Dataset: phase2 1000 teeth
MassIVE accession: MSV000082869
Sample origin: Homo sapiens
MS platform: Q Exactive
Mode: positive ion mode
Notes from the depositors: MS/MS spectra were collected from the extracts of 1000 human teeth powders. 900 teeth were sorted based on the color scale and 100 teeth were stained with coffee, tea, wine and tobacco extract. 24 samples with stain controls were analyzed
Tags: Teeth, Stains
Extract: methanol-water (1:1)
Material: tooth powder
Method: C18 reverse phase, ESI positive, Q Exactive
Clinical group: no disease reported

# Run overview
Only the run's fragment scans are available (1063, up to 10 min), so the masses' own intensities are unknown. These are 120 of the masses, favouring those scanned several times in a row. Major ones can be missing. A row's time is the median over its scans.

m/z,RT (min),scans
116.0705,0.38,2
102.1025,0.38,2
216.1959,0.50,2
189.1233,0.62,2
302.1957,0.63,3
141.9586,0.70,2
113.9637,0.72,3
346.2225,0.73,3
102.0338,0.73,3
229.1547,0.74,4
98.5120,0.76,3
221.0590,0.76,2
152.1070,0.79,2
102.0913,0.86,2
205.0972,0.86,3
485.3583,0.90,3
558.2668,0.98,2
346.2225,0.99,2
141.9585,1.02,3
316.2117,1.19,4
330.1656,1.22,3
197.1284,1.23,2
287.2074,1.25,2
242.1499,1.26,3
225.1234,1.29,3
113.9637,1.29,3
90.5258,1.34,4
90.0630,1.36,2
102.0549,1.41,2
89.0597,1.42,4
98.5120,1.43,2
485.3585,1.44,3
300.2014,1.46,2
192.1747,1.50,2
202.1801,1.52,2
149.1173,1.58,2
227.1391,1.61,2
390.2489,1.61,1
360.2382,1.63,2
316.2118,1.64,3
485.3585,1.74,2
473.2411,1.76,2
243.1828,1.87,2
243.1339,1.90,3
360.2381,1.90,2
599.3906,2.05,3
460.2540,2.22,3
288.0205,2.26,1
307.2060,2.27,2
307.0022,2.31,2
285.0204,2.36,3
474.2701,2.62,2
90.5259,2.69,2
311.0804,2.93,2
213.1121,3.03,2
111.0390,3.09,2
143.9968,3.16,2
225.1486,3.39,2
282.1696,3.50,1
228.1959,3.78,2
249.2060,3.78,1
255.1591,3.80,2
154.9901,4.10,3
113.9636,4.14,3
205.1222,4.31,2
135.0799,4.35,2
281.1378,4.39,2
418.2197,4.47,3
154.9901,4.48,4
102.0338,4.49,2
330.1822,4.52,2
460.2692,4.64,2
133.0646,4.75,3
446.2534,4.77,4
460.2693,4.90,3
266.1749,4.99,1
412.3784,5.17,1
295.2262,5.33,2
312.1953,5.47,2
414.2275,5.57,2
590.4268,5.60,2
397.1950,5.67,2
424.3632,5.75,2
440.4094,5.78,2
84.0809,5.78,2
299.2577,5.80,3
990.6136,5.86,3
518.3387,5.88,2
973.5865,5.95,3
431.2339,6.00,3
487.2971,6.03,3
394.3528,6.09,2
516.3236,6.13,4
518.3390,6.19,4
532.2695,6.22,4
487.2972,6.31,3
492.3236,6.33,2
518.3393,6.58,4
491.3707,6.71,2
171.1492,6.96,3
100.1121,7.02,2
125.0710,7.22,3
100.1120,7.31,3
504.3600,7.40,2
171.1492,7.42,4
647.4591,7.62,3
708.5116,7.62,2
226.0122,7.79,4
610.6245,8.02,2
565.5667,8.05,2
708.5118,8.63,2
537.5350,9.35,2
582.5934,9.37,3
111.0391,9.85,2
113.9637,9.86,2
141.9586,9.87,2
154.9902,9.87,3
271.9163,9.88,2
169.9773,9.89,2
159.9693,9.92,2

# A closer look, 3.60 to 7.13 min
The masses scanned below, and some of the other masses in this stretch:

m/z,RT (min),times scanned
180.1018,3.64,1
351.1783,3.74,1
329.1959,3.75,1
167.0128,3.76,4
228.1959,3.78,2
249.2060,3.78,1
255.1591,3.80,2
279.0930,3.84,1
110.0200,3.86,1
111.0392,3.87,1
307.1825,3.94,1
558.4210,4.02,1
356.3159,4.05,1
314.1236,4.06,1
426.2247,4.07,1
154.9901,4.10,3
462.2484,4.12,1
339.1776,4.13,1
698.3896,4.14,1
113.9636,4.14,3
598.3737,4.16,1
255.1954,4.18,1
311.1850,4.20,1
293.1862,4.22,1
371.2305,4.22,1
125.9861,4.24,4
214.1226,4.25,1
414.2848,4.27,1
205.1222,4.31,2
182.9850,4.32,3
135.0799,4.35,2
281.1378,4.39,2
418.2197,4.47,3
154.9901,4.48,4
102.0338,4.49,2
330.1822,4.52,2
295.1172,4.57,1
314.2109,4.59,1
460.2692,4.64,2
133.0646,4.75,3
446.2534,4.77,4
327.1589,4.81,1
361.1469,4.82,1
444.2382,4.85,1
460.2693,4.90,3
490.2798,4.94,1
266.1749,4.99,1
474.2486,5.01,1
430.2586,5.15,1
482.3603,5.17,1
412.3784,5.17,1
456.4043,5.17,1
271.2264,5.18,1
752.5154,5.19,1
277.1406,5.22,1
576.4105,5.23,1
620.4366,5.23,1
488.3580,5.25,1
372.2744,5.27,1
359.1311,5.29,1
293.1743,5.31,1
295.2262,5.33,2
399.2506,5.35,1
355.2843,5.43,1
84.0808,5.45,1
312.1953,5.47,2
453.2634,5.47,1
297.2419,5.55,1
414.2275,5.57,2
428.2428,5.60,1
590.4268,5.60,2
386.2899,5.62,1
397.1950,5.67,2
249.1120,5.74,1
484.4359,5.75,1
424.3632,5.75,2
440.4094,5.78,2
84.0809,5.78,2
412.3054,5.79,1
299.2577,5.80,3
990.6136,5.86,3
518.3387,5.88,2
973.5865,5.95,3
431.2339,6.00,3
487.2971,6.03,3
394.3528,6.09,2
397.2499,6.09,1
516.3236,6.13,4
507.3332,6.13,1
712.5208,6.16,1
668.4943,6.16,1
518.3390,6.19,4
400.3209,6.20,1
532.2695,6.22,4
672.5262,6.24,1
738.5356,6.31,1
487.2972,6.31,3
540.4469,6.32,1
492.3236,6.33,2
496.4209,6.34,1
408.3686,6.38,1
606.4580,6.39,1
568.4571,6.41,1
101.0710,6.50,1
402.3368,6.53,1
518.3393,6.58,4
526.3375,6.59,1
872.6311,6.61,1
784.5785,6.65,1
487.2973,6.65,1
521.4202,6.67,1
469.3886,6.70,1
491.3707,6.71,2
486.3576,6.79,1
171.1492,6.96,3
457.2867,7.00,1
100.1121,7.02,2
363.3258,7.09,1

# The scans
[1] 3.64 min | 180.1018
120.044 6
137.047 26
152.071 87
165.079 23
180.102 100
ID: [M+H]+ of C10H13NO2; best candidate, uncertain: ethyl 4-(methylamino)benzoate, CCOC(=O)c1ccc(NC)cc1. Estimated probability 0.54. Class: Benzene and substituted derivatives.
Possible structures for C10H13NO2 [M+H]+ (probability):
- ethyl 4-(methylamino)benzoate, CCOC(=O)c1ccc(NC)cc1 (54%)
- something else (46%)
Peak formulas, by exact mass:
- 180.102 C10H14NO2+ precursor
- 165.079 C9H11NO2+•
- 152.071 C8H10NO2+ loss of C2H4
- 137.047 C7H7NO2+•
- 120.044 C7H6NO+ loss of C3H8O

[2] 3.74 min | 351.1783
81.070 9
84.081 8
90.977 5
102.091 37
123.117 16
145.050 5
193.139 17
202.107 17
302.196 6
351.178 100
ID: Small ions: 145.050 C6H9O4+, 123.117 C9H15+, 102.091 C5H12NO+, 84.081 C5H10N+, 81.070 C6H9+. Commonly read as 84.081 (lysine or pipecolate immonium), though other structures fit. No formula scored well. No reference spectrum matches.

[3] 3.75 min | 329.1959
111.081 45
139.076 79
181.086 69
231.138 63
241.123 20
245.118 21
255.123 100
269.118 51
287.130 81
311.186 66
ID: Tentative composition C17H29O6+. Estimated probability 0.86.
Possible structures for C17H28O6 [M+H]+ (probability):
- CCOC1OC2OC3(C)CCC4C(C)C(O)CC(C1C)C24OO3 (13%)
- triethyl oct-5-ene-2,2,5-tricarboxylate, CCOC(=O)C(=CCC(CC)(C(=O)OCC)C(=O)OCC)CC (4%)
- something else (83%)
Peak formulas, by exact mass:
- 311.186 C17H27O5+ loss of H2O
- 255.123 C13H19O5+ loss of C4H10O
- 245.118 C15H17O3+
- 241.123 C16H17O2+
- 231.138 C15H19O2+
- 181.086 C10H13O3+
- 139.076 C8H11O2+
- 111.081 C7H11O+

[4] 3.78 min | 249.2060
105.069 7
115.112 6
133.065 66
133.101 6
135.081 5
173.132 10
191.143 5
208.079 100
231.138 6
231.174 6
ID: Tentative composition C13H29O4+. This scan alone may not settle the call.

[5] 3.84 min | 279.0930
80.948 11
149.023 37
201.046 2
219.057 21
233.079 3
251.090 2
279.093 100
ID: Ion formula C18H16OP+; adduct and structure open.

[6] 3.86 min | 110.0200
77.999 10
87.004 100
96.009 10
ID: Likely inorganic or metal-containing ion. Estimated probability 0.92.

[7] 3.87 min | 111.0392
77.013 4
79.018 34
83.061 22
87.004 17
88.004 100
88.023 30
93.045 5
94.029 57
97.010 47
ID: No formula scored well. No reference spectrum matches.

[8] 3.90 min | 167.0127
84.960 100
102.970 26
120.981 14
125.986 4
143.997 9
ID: Likely inorganic or metal-containing ion. Estimated probability 0.80.

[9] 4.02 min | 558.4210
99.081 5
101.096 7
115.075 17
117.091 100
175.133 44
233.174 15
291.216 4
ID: [M+NH4]+ of C27H56O10; best candidate, uncertain: PPG (9), CC(O)COC(C)COC(C)COC(C)COC(C)COC(C)COC(C)COC(C)COC(C)CO. Estimated probability 0.67. Class: Organooxygen compounds.
Possible structures for C27H56O10 [M+NH4]+ (probability):
- PPG (9), CC(O)COC(C)COC(C)COC(C)COC(C)COC(C)COC(C)COC(C)COC(C)CO (67%)
- something else (33%)
Peak formulas, by exact mass:
- 233.174 C12H25O4+
- 175.133 C9H19O3+
- 117.091 C6H13O2+
- 115.075 C6H11O2+
- 101.096 C6H13O+
- 99.081 C6H11O+

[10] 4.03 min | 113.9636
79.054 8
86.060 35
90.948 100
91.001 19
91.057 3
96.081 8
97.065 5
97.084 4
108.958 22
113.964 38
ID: No formula scored well. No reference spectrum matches.

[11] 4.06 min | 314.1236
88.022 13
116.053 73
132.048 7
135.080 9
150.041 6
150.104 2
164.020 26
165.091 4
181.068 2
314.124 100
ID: Formula candidates: C15H24NO2S2+ 0.58. The first would be C15H23NO2S2 as [M+H]+. Under C15H24NO2S2+: fragment formulas: 165.091 C10H13O2+, 164.020 C5H10NOS2+, 150.041 C5H12NS2+, 135.080 C9H11O+, 132.048 C5H10NOS+, 116.053 C5H10NS+, 88.022 C3H6NS+. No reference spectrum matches.

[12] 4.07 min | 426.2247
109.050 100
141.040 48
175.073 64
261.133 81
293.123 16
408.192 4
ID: Small ions: 109.050 C3H9O4+. Formula candidates: C23H33NNaO5+ 0.11. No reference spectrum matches.

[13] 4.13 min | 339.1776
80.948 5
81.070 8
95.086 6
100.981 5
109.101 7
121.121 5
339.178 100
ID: Tentative composition C16H28NaO6+. Estimated probability 0.51.
Peak formulas, by exact mass:
- 339.178 C16H28NaO6+ precursor
- 109.101 C8H13+
- 95.086 C7H11+
- 81.070 C6H9+

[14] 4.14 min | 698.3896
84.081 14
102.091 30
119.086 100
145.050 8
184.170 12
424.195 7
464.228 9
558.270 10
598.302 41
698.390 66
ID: Formula candidates: C39H56NO10+ 0.65. Under C39H56NO10+: peaks explained: 598.302 C33H44NO9+, 558.270 C30H40NO9+, 464.228 C24H34NO8+, 184.170 C11H22NO+, 145.050 C6H9O4+, 119.086 C9H11+, 102.091 C5H12NO+, 84.081 C5H10N+. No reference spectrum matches.

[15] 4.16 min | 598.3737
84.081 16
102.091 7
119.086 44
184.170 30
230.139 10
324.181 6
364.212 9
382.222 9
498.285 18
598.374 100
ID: Formula candidates: C35H52NO7+ 0.84. Under C35H52NO7+: assigned ions: 498.285 C29H40NO6+, 382.222 C20H32NO6+, 364.212 C20H30NO5+, 324.181 C17H26NO5+, 230.139 C11H20NO4+, 184.170 C11H22NO+, 119.086 C9H11+. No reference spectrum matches.

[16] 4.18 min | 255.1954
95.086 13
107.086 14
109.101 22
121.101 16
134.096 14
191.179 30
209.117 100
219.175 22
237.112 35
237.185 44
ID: Ion formula C15H27O3+; adduct and structure open. Estimated probability 1.00.
Peak formulas, by exact mass:
- 237.185 C15H25O2+ loss of H2O
- 219.175 C15H23O+ loss of 2 H2O
- 191.179 C14H23+ loss of CH2O2 + H2O
- 121.101 C9H13+
- 109.101 C8H13+
- 107.086 C8H11+
- 95.086 C7H11+

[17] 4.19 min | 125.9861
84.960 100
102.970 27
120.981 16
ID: Reads as calcium adduct ion (CaC3H4NO2+). Estimated probability 0.65.

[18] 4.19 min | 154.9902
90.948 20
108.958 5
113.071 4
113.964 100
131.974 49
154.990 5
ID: Likely inorganic or metal-containing ion. Estimated probability 0.80.

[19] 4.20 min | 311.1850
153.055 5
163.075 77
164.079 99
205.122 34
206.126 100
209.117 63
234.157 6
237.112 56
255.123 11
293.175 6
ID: C17H27O5+; most likely C17H26O5 as [M+H]+. No structure assigned. This scan alone may not settle the call. Estimated probability 0.83.
Peak formulas, by exact mass:
- 293.175 C17H25O4+ loss of H2O
- 255.123 C13H19O5+ loss of C4H8
- 237.112 C13H17O4+ loss of C4H10O
- 209.117 C12H17O3+
- 205.122 C13H17O2+
- 163.075 C10H11O2+
- 153.055 C8H9O3+

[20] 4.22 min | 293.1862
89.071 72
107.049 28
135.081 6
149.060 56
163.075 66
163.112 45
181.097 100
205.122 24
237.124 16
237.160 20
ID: C16H25N2O3+; most likely C16H24N2O3 as [M+H]+. No structure assigned. Estimated probability 0.83. Class: Benzene and substituted derivatives.
Peak formulas, by exact mass:
- 237.160 C13H21N2O2+ loss of C3H4O
- 237.124 C12H17N2O3+ loss of C4H8
- 205.122 C13H17O2+ loss of C3H8N2O
- 181.097 C9H13N2O2+
- 163.112 C11H15O+
- 163.075 C10H11O2+
- 149.060 C9H9O2+
- 135.081 C9H11O+
- 107.049 C7H7O+
- 89.071 C3H9N2O+

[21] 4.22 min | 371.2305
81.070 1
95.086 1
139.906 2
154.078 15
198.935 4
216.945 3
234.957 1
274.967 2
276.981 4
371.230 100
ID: Tentative composition C20H32N2NaO3+. Another ion of the same compound would help confirm this.

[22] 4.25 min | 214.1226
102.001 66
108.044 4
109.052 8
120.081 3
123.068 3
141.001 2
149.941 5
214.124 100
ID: C14H16NO+; most likely C14H15NO as [M+H]+. No structure assigned.

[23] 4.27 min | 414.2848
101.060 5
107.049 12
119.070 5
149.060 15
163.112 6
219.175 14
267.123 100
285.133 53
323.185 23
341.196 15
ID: Ion formula C22H40NO6+; adduct and structure open. Much of the strong signal is not assigned to this ion.

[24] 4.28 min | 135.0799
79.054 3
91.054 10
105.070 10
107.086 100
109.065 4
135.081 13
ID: C9H11O+; most likely C9H10O as [M+H]+. No structure assigned. Estimated probability 0.88. Class: Benzene and substituted derivatives.
Possible structures for C9H10O [M+H]+ (probability):
- 3,4-Dimethylbenzaldehyde, Cc1ccc(C=O)cc1C (15%)
- 2,4-Dimethylbenzaldehyde, Cc1ccc(C=O)c(C)c1 (7%)
- 3,5-Dimethylbenzaldehyde, Cc1cc(C)cc(C=O)c1 (4%)
- something else (74%)
Peak formulas, by exact mass:
- 135.081 C9H11O+ precursor
- 109.065 C7H9O+ loss of C2H2
- 107.086 C8H11+ loss of CO
- 105.070 C8H9+ loss of CH2O
- 91.054 C7H7+ loss of C2H4O

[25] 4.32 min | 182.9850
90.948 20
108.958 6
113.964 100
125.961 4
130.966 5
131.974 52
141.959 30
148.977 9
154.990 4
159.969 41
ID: Reads as iron adduct ion (FeC5H7N2O2+). Estimated probability 0.91.

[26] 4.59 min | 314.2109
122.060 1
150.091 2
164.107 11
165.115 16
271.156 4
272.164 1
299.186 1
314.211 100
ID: Tentative composition C20H28NO2+. Estimated probability 0.66.
Possible structures for C20H27NO2 [M+H]+ (probability):
- Cc1cc(O)c(C(C)C)cc1Nc1cc(C(C)C)c(O)cc1C (in silico) (14%)
- something else (86%)
Peak formulas, by exact mass:
- 314.211 C20H28NO2+ precursor
- 271.156 C17H21NO2+•
- 165.115 C10H15NO+•
- 164.107 C10H14NO+
- 150.091 C9H12NO+
- 122.060 C7H8NO+

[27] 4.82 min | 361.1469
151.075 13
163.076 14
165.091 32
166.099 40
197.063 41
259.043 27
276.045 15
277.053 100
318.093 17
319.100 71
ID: Precursor ion composition C20H25O4S+; no structure assigned.
Peak formulas, by exact mass:
- 319.100 C17H19O4S+ loss of C3H6
- 318.093 C17H18O4S+•
- 277.053 C14H13O4S+ loss of C6H12
- 276.045 C14H12O4S+•
- 259.043 C14H11O3S+
- 197.063 C10H13O2S+
- 166.099 C10H14O2+•
- 165.091 C10H13O2+
- 163.076 C10H11O2+
- 151.075 C9H11O2+

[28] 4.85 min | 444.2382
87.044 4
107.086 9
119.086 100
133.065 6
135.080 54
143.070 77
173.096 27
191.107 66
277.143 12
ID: Ion formula C25H34NO6+; adduct and structure open. Estimated probability 1.00. Class: Benzene and substituted derivatives.
Peak formulas, by exact mass:
- 277.143 C16H21O4+
- 191.107 C12H15O2+
- 173.096 C12H13O+
- 143.070 C7H11O3+
- 135.080 C9H11O+
- 133.065 C9H9O+
- 119.086 C9H11+
- 107.086 C8H11+
- 87.044 C4H7O2+

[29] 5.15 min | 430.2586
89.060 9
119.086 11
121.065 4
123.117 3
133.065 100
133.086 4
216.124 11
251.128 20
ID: Tentative composition C25H36NO5+. Estimated probability 0.66.
Peak formulas, by exact mass:
- 251.128 C14H19O4+
- 216.124 C10H18NO4+
- 133.065 C9H9O+
- 119.086 C9H11+

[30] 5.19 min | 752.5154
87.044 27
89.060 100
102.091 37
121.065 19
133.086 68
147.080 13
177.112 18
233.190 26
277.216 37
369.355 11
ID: Ion formula C38H74NO13+; adduct and structure open. Estimated probability 0.99. Class: Benzene and substituted derivatives.
Peak formulas, by exact mass:
- 277.216 C18H29O2+
- 233.190 C16H25O+
- 177.112 C8H17O4+
- 147.080 C10H11O+
- 133.086 C6H13O3+
- 121.065 C8H9O+
- 89.060 C4H9O2+
- 87.044 C4H7O2+

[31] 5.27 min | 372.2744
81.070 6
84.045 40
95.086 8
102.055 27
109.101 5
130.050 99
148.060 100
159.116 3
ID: C20H38NO5+; most likely C20H37NO5 as [M+H]+. No structure assigned. Estimated probability 1.00. Class: Carboxylic acids and derivatives.
Possible structures for C20H37NO5 [M+H]+ (probability):
- 2-(pentadecanoylamino)pentanedioic acid, CCCCCCCCCCCCCCC(=O)NC(CCC(=O)O)C(=O)O (in silico) (10%)
- something else (90%)
Peak formulas, by exact mass:
- 148.060 C5H10NO4+
- 130.050 C5H8NO3+
- 109.101 C8H13+
- 102.055 C4H8NO2+
- 95.086 C7H11+
- 84.045 C4H6NO+
- 81.070 C6H9+

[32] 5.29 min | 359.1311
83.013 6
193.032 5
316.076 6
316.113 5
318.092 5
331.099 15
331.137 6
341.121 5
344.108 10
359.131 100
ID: The ion is best explained as C20H23O4S+.
Peak formulas, by exact mass:
- 359.131 C20H23O4S+ precursor
- 344.108 C19H20O4S+•
- 341.121 C20H21O3S+ loss of H2O
- 331.137 C19H23O3S+ loss of CO
- 331.099 C18H19O4S+ loss of C2H4
- 318.092 C17H18O4S+•
- 316.113 C18H20O3S+•
- 316.076 C17H16O4S+•
- 193.032 C10H9O2S+
- 83.013 C4H3O2+

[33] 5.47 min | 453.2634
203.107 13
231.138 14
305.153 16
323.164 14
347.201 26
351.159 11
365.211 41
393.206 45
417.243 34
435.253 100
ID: Ion formula C28H37O5+; adduct and structure open. Estimated probability 0.99.
Peak formulas, by exact mass:
- 435.253 C28H35O4+ loss of H2O
- 417.243 C28H33O3+ loss of 2 H2O
- 393.206 C25H29O4+ loss of C3H8O
- 365.211 C24H29O3+ loss of C4H8O2
- 351.159 C22H23O4+
- 347.201 C24H27O2+
- 323.164 C21H23O3+
- 305.153 C21H21O2+
- 231.138 C15H19O2+
- 203.107 C13H15O2+

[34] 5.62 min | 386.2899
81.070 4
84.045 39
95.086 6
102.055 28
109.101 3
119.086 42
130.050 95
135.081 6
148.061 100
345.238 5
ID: [M+H]+ of C21H39NO5; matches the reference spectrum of CCCCCCCCCCCCCCCC(=O)NC(CCC(=O)O)C(=O)O. Chain isomers are possible.
Peak formulas, by exact mass:
- 148.061 C5H10NO4+
- 130.050 C5H8NO3+
- 109.101 C8H13+
- 102.055 C4H8NO2+
- 95.086 C7H11+
- 84.045 C4H6NO+
- 81.070 C6H9+

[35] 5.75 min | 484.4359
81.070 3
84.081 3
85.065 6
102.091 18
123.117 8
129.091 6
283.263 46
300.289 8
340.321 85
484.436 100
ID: Ion formula C29H58NO4+; adduct and structure open. Estimated probability 0.92. Class: Fatty Acyls.
Peak formulas, by exact mass:
- 484.436 C29H58NO4+ precursor
- 340.321 C21H42NO2+
- 300.289 C18H38NO2+
- 283.263 C18H35O2+
- 129.091 C7H13O2+
- 123.117 C9H15+
- 102.091 C5H12NO+
- 85.065 C5H9O+

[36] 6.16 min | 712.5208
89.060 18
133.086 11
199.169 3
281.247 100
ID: C36H74NO12+; most likely C36H70O12 as [M+NH4]+. No structure assigned. Estimated probability 0.97. Class: Fatty Acyls.
Possible structures for C36H70O12 [M+NH4]+ (probability):
- CCCCCCC(O)CC=CCCCCCCCC(=O)OCCOCCOCCOCCOCCOCCOCCOCCOCCO (in silico) (7%)
- CCCCCCC=CCCCCCCCC(=O)OCCOCCOCCOCCOCCOCCOCCOCCOCCOCCO (in silico) (3%)
- something else (90%)
Peak formulas, by exact mass:
- 281.247 C18H33O2+
- 133.086 C6H13O3+
- 89.060 C4H9O2+

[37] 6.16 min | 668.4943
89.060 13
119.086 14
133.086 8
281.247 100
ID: C34H70NO11+; most likely C34H66O11 as [M+NH4]+. No structure assigned. Estimated probability 0.96.
Peak formulas, by exact mass:
- 281.247 C18H33O2+
- 133.086 C6H13O3+
- 119.086 C9H11+
- 89.060 C4H9O2+

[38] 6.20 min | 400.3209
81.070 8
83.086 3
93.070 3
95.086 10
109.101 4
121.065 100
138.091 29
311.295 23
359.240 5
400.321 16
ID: C26H42NO2+; most likely C26H41NO2 as [M+H]+. No structure assigned. Estimated probability 0.78. Class: Phenols.
Peak formulas, by exact mass:
- 400.321 C26H42NO2+ precursor
- 311.295 C20H39O2+ loss of C6H3N
- 138.091 C8H12NO+
- 121.065 C8H9O+
- 95.086 C7H11+
- 81.070 C6H9+

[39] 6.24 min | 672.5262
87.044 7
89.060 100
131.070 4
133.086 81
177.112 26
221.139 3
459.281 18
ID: C34H74NO11+; most likely C34H70O11 as [M+NH4]+. No structure assigned. Estimated probability 0.93. Class: Organooxygen compounds.
Possible structures for C34H70O11 [M+NH4]+ (probability):
- CCCCCCCCCCCCCCOCCOCCOCCOCCOCCOCCOCCOCCOCCOCCO (28%)
- CCCCCCCCCCCCC(C)OCCOCCOCCOCCOCCOCCOCCOCCOCCOCCO (in silico) (5%)
- something else (67%)
Peak formulas, by exact mass:
- 459.281 C20H43O11+
- 177.112 C8H17O4+
- 133.086 C6H13O3+
- 89.060 C4H9O2+
- 87.044 C4H7O2+

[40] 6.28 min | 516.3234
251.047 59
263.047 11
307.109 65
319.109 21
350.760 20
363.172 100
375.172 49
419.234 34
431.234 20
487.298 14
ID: Ion formula C30H47NO4P+; adduct and structure open. Another ion of the same compound would help confirm this. Estimated probability 0.96.
Peak formulas, by exact mass:
- 487.298 C29H44O4P+ loss of CH3N
- 431.234 C25H36O4P+ loss of C5H11N
- 419.234 C24H36O4P+ loss of C6H11N
- 375.172 C21H28O4P+
- 363.172 C20H28O4P+
- 319.109 C17H20O4P+
- 307.109 C16H20O4P+
- 263.047 C13H12O4P+
- 251.047 C12H12O4P+

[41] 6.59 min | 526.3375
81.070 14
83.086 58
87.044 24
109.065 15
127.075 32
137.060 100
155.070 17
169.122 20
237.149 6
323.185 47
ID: Ion formula C28H48NO8+; adduct and structure open. Estimated probability 0.99.
Peak formulas, by exact mass:
- 323.185 C18H27O5+
- 237.149 C14H21O3+
- 169.122 C10H17O2+
- 155.070 C8H11O3+
- 137.060 C8H9O2+
- 127.075 C7H11O2+
- 109.065 C7H9O+
- 87.044 C4H7O2+
- 83.086 C6H11+
- 81.070 C6H9+

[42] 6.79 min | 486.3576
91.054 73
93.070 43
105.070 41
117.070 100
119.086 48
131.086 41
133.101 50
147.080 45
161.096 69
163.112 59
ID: Tentative composition C30H48NO4+. Estimated probability 0.74.
Peak formulas, by exact mass:
- 163.112 C11H15O+
- 161.096 C11H13O+
- 147.080 C10H11O+
- 133.101 C10H13+
- 131.086 C10H11+
- 119.086 C9H11+
- 117.070 C9H9+
- 105.070 C8H9+
- 93.070 C7H9+
- 91.054 C7H7+

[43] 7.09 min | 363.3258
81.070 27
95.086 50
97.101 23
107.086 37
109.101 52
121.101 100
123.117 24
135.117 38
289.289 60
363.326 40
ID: Ion formula C24H43O2+; adduct and structure open. Estimated probability 0.99.
Peak formulas, by exact mass:
- 363.326 C24H43O2+ precursor
- 289.289 C21H37+ loss of C3H6O2
- 135.117 C10H15+
- 123.117 C9H15+
- 121.101 C9H13+
- 109.101 C8H13+
- 107.086 C8H11+
- 97.101 C7H13+
- 95.086 C7H11+
- 81.070 C6H9+

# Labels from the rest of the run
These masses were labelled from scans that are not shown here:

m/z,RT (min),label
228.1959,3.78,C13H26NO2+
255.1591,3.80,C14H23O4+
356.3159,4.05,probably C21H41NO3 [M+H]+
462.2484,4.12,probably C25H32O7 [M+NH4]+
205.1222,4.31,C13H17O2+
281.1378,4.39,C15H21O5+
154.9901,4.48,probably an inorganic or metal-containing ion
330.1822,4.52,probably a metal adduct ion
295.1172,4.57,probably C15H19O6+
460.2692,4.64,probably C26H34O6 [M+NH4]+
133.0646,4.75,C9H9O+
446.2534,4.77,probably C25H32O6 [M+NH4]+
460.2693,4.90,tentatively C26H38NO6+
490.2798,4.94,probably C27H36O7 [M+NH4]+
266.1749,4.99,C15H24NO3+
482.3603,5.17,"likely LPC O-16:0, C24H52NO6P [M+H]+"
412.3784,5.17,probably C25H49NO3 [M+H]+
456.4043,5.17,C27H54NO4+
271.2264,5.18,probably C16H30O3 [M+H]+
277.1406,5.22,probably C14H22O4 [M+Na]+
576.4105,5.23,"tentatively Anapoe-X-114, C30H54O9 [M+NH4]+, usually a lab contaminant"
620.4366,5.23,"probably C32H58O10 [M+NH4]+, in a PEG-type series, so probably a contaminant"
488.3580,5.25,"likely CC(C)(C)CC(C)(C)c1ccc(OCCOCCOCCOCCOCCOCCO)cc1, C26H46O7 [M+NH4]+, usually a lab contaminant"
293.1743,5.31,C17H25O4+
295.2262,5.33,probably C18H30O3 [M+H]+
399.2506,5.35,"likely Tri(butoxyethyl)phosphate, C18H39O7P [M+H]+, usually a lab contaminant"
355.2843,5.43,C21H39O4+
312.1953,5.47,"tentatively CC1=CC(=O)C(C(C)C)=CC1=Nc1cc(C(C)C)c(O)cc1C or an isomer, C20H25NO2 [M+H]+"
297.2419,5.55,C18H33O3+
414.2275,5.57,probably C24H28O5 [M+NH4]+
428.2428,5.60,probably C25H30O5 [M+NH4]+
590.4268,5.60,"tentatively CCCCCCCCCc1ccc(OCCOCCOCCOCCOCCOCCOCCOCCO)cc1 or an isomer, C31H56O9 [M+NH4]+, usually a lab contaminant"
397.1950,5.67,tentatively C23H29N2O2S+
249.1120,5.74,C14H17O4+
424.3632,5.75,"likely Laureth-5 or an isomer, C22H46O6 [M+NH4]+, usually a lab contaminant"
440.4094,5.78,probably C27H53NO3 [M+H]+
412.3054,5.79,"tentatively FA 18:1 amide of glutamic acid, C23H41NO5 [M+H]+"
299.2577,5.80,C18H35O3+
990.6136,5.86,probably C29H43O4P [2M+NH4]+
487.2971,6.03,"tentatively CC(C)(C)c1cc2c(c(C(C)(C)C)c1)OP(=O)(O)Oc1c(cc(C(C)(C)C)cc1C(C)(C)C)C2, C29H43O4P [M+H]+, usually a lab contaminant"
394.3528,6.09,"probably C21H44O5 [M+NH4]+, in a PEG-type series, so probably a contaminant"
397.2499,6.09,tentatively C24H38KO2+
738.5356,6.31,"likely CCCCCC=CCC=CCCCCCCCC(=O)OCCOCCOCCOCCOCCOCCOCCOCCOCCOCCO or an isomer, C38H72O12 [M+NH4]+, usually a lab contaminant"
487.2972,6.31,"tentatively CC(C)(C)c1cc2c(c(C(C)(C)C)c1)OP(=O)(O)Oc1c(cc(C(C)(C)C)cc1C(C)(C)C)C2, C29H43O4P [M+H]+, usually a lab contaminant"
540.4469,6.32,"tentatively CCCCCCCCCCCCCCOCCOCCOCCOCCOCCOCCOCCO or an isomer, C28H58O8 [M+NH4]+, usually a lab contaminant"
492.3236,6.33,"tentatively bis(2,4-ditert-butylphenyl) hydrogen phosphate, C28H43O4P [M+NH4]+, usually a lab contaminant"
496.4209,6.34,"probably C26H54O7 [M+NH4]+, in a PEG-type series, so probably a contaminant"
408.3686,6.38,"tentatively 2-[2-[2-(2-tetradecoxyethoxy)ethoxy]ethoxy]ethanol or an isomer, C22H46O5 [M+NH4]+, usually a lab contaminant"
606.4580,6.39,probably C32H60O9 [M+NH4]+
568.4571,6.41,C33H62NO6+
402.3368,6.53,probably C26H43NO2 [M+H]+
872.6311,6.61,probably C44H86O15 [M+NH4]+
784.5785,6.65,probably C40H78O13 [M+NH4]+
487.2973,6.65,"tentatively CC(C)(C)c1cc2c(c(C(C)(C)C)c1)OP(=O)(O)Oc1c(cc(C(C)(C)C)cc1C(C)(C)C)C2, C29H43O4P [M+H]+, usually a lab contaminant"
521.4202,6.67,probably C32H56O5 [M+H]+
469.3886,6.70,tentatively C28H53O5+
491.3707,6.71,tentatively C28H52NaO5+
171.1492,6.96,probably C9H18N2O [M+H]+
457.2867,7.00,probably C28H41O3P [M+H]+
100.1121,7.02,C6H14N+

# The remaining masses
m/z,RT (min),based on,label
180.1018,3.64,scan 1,"tentatively ethyl 4-(methylamino)benzoate, C10H13NO2 [M+H]+"
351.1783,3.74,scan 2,no label
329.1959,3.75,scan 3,tentatively C17H29O6+
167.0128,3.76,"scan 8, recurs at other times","probably an inorganic or metal-containing ion (perhaps background, or a peak's tail)"
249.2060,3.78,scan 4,tentatively C13H29O4+
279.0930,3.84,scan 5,probably C18H16OP+
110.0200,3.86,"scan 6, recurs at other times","probably an inorganic or metal-containing ion (perhaps background, or a peak's tail)"
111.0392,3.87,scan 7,no label
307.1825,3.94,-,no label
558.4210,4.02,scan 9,"tentatively PPG (9), C27H56O10 [M+NH4]+, usually a lab contaminant"
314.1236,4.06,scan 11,no label
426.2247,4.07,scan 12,no label
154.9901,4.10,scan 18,probably an inorganic or metal-containing ion
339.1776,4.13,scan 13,tentatively C16H28NaO6+
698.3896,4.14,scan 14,no label
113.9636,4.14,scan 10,no label
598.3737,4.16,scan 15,no label
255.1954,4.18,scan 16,C15H27O3+
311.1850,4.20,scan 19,probably C17H26O5 [M+H]+
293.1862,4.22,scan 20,probably C16H24N2O3 [M+H]+
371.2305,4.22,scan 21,tentatively C20H32N2NaO3+
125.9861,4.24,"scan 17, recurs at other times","probably a calcium adduct ion (perhaps background, or a peak's tail)"
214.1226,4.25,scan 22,probably C14H15NO [M+H]+
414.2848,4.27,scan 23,probably C22H40NO6+ (the spectrum may be mixed)
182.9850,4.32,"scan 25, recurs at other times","probably an iron adduct ion (perhaps background, or a peak's tail)"
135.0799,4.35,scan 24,probably C9H10O [M+H]+
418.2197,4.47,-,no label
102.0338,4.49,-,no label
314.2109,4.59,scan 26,tentatively C20H28NO2+
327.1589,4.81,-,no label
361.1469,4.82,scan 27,C20H25O4S+
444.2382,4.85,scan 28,C25H34NO6+
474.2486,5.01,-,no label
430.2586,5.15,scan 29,tentatively C25H36NO5+
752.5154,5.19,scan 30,"C38H74NO13+, in a PEG-type series, so probably a contaminant"
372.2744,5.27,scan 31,probably C20H37NO5 [M+H]+
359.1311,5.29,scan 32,C20H23O4S+
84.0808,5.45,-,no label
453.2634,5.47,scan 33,C28H37O5+
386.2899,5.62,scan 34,"putatively CCCCCCCCCCCCCCCC(=O)NC(CCC(=O)O)C(=O)O or an isomer, C21H39NO5 [M+H]+"
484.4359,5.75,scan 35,C29H58NO4+
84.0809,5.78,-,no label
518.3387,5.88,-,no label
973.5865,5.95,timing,"probably [2M+H]+ of the molecule that gives 487.2971 (C29H43O4P), usually a lab contaminant"
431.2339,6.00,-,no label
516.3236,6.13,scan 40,probably C30H47NO4P+
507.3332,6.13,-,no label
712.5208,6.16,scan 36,probably C36H70O12 [M+NH4]+
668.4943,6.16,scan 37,probably C34H66O11 [M+NH4]+
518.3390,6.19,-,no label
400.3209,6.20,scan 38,probably C26H41NO2 [M+H]+
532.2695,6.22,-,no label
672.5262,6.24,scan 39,"probably C34H70O11 [M+NH4]+, in a PEG-type series, so probably a contaminant"
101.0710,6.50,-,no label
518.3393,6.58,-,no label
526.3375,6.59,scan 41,C28H48NO8+
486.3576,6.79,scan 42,tentatively C30H48NO4+
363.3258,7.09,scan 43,C24H43O2+

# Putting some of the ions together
- At 6.03 min, 2 masses probably come from one molecule, tentatively CC(C)(C)c1cc2c(c(C(C)(C)C)c1)OP(=O)(O)Oc1c(cc(C(C)(C)C)cc1C(C)(C)C)C2 (C29H43O4P), usually a lab contaminant: 487.2971 [M+H]+ and 973.5865 [2M+H]+.